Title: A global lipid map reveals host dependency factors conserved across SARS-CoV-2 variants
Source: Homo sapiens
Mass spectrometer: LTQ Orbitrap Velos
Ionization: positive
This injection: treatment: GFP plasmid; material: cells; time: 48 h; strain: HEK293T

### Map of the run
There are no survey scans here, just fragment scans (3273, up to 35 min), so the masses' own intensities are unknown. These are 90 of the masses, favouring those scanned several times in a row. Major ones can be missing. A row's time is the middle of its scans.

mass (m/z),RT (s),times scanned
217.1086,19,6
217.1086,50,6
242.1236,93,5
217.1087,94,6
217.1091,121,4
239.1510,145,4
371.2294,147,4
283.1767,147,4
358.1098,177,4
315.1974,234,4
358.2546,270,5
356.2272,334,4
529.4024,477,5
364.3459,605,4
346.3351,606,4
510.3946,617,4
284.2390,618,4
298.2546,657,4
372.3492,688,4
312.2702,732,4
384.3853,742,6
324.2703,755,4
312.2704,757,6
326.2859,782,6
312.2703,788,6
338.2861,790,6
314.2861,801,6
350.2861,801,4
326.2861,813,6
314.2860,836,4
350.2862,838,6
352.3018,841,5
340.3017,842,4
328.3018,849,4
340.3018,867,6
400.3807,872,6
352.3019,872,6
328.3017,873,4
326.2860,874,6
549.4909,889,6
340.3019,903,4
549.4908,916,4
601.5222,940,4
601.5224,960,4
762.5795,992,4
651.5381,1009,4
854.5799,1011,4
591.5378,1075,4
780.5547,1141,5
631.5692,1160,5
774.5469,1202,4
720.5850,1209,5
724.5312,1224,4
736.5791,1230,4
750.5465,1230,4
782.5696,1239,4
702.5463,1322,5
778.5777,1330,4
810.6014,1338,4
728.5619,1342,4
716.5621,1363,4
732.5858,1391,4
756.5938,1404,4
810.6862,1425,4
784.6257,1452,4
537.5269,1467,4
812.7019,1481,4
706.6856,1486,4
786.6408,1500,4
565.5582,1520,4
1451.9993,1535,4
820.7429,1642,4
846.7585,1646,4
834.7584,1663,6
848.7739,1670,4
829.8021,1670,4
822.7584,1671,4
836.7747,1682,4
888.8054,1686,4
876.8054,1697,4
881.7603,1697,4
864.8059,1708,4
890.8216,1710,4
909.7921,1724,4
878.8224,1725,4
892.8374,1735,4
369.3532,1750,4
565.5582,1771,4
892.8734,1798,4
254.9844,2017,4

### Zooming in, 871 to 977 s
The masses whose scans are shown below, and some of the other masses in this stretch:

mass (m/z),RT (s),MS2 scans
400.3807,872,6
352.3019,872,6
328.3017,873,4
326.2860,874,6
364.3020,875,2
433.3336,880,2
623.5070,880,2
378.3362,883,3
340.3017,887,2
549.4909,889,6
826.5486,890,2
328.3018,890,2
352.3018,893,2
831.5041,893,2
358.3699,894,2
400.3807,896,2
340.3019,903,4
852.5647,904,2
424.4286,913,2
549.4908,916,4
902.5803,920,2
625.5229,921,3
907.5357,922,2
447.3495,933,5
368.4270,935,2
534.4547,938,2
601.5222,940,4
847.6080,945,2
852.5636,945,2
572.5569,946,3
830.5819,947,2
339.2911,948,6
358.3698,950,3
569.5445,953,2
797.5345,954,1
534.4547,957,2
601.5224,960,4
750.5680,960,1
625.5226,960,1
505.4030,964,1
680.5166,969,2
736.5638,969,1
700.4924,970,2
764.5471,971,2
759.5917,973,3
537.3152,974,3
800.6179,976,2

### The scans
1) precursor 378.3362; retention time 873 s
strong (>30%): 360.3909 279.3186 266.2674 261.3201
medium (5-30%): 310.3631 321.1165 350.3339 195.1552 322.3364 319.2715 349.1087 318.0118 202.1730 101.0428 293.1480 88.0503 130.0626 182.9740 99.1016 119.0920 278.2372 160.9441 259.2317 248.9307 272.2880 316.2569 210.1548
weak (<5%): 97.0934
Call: The ion is C22H45NNaO2+. This ion alone may not settle the call. Much of the strong signal is not assigned to this ion.

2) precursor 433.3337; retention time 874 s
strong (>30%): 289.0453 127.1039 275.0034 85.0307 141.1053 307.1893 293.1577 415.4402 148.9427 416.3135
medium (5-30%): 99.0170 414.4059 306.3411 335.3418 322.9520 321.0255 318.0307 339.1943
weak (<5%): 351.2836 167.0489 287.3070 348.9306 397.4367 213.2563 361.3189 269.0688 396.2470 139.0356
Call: Tentative composition C27H45O4+. This scan alone may not settle the call. Much of the strong signal is not assigned to this ion.

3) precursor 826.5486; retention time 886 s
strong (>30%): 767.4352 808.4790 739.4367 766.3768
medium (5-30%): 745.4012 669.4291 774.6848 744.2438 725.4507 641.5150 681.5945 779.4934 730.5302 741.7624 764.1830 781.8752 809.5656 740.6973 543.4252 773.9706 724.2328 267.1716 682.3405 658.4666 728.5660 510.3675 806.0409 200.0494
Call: Tentative composition C41H81NO13P+. This ion alone may not settle the call. Much of the strong signal is not assigned to this ion.

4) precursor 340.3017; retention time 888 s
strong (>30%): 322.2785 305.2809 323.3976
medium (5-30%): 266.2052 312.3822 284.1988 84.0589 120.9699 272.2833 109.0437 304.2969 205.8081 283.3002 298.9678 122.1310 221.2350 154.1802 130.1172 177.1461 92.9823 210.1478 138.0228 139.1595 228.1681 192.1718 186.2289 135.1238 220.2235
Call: The ion is C24H38N+. This scan alone may not settle the call. Much of the strong signal is not assigned to this ion.

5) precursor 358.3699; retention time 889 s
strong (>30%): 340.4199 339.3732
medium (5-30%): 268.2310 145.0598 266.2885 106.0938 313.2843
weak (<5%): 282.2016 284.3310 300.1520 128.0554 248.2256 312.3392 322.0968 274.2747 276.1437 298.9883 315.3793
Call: Tentative composition C22H48NO2+.

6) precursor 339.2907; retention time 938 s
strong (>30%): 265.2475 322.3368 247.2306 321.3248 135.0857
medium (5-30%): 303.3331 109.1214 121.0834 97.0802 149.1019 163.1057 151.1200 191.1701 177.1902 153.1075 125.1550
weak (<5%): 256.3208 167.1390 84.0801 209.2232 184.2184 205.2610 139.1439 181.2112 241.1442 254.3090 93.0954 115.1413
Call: Tentative composition C21H39O3+. This scan alone may not settle the call. Much of the strong signal is not assigned to this ion.

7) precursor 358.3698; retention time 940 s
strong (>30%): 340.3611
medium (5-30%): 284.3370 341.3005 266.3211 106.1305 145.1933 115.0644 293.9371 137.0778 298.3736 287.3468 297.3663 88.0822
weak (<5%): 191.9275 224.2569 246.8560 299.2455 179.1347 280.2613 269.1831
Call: The ion is C22H48NO2+.

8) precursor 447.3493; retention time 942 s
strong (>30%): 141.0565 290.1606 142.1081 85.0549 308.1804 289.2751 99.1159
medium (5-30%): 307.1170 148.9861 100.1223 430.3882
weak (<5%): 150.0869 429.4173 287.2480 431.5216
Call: The ion is C28H47O4+. This scan alone may not settle the call. Much of the strong signal is not assigned to this ion.

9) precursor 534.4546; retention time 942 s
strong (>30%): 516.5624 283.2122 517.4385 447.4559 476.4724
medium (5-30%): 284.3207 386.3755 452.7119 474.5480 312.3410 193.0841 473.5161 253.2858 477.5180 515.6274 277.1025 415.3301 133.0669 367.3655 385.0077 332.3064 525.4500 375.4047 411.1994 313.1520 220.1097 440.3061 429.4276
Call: Tentative composition C33H60NO4+. This scan alone may not settle the call. Much of the strong signal is not assigned to this ion.

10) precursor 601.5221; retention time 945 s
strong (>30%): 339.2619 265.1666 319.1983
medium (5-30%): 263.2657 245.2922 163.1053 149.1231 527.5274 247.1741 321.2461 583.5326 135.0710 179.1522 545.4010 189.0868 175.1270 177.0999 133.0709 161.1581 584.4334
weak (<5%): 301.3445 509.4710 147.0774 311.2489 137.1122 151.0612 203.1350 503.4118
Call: Tentative composition C39H69O4+. This scan alone may not settle the call. Much of the strong signal is not assigned to this ion.

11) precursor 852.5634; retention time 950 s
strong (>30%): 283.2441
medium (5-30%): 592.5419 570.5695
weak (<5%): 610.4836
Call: Tentative composition C43H83NO13P+. This scan alone may not settle the call.
Fragment ions:
- 283.2441 C21H31+

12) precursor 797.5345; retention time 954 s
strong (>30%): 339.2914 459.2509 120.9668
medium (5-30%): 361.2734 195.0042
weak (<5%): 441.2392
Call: Tentative composition C42H79NaO10P+.
Fragment ions:
- 195.0042 C3H9NaO6P+
- 339.2914 C21H39O3+
- 361.2734 C21H38NaO3+
- 459.2509 C21H41NaO7P+

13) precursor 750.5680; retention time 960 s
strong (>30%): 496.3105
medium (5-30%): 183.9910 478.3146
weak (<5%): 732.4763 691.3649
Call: Tentative composition C40H81NO9P+. This scan alone may not settle the call. Much of the strong signal is not assigned to this ion.

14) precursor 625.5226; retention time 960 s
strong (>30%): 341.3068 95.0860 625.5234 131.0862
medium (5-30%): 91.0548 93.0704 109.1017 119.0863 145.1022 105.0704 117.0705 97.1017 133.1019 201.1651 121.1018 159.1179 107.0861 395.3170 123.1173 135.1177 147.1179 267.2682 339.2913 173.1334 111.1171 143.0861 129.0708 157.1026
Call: Tentative composition C41H69O4+.
Fragment ions:
- 91.0548 C7H7+
- 93.0704 C7H9+
- 95.0860 C7H11+
- 97.1017 C7H13+
- 105.0704 C8H9+
- 107.0861 C8H11+
- 109.1017 C8H13+
- 111.1171 C8H15+
- 117.0705 C9H9+
- 119.0863 C9H11+
- 121.1018 C9H13+
- 123.1173 C9H15+
- 129.0708 C10H9+
- 131.0862 C10H11+
- 133.1019 C10H13+
- 135.1177 C10H15+
- 143.0861 C11H11+
- 145.1022 C11H13+
- 147.1179 C11H15+
- 157.1026 C12H13+
- 159.1179 C12H15+
- 173.1334 C13H17+
- 201.1651 C15H21+
- 339.2913 C21H39O3+
- 341.3068 C21H41O3+
- 395.3170 C24H43O4+
- 625.5234 precursor

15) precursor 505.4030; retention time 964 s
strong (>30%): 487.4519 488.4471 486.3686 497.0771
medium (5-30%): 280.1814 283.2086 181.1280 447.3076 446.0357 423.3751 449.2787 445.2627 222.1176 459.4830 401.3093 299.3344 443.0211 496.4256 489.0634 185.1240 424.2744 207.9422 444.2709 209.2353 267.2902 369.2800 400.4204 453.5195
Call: Tentative composition C30H53N2O4+. This scan alone may not settle the call. Much of the strong signal is not assigned to this ion.

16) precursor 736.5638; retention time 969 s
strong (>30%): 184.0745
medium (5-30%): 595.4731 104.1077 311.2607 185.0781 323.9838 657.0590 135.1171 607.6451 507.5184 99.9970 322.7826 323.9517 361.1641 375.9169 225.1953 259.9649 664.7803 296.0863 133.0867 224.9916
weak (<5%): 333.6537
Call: Fragments with one fitting formula: 133.0867 C6H13O3+, 104.1077 C5H14NO+. Formula: undetermined. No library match.

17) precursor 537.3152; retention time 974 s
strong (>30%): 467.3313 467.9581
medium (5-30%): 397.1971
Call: Tentative composition C33H46O4P+. This scan alone may not settle the call. Much of the strong signal is not assigned to this ion.

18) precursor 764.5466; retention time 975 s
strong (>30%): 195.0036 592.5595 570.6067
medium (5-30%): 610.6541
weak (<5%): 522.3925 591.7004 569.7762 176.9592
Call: Tentative composition C40H79NO10P+.

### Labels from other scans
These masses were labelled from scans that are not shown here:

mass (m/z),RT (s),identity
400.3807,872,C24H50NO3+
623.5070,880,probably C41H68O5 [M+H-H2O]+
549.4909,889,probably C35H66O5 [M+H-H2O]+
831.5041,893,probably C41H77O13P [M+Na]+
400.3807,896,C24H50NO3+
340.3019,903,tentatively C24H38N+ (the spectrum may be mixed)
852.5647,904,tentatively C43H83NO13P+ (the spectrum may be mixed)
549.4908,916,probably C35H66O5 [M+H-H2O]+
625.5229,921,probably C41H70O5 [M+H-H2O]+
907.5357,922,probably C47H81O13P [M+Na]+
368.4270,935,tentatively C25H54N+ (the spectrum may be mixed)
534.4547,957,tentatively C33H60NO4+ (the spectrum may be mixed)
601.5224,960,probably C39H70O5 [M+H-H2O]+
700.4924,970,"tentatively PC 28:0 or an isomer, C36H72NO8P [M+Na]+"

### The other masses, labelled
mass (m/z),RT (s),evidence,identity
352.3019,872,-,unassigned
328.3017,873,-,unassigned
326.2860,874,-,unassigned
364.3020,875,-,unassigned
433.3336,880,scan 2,tentatively C27H45O4+ (the spectrum may be mixed)
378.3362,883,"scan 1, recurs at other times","probably C22H45NNaO2+ (the spectrum may be mixed) (perhaps background, or a peak's tail)"
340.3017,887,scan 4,probably C24H38N+ (the spectrum may be mixed)
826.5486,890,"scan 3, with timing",probably [M+NH4]+ of the molecule that gives 831.5041 (C41H77O13P)
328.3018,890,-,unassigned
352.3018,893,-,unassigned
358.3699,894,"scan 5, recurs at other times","tentatively C22H48NO2+ (perhaps background, or a peak's tail)"
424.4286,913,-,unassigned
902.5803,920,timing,probably [M+NH4]+ of the molecule that gives 907.5357 (C47H81O13P)
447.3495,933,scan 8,probably C28H47O4+ (the spectrum may be mixed)
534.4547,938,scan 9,tentatively C33H60NO4+ (the spectrum may be mixed)
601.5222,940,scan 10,tentatively C39H69O4+ (the spectrum may be mixed)
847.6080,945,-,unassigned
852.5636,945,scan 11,tentatively C43H83NO13P+
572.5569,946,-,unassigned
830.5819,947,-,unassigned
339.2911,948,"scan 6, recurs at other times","tentatively C21H39O3+ (the spectrum may be mixed) (perhaps background, or a peak's tail)"
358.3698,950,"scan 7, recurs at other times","probably C22H48NO2+ (perhaps background, or a peak's tail)"
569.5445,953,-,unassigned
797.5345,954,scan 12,tentatively C42H79NaO10P+
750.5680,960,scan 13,tentatively C40H81NO9P+ (the spectrum may be mixed)
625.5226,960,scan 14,tentatively C41H69O4+
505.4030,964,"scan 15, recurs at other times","tentatively C30H53N2O4+ (the spectrum may be mixed) (perhaps background, or a peak's tail)"
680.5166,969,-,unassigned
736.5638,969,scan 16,unassigned
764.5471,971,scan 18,tentatively C40H79NO10P+
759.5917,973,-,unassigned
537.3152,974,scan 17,tentatively C33H46O4P+ (the spectrum may be mixed)
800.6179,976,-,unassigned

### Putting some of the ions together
- At 893 s, 2 masses probably come from one molecule, C41H77O13P: 831.5041 [M+Na]+ and 826.5486 [M+NH4]+.
- At 922 s, 2 masses probably come from one molecule, C47H81O13P: 907.5357 [M+Na]+ and 902.5803 [M+NH4]+.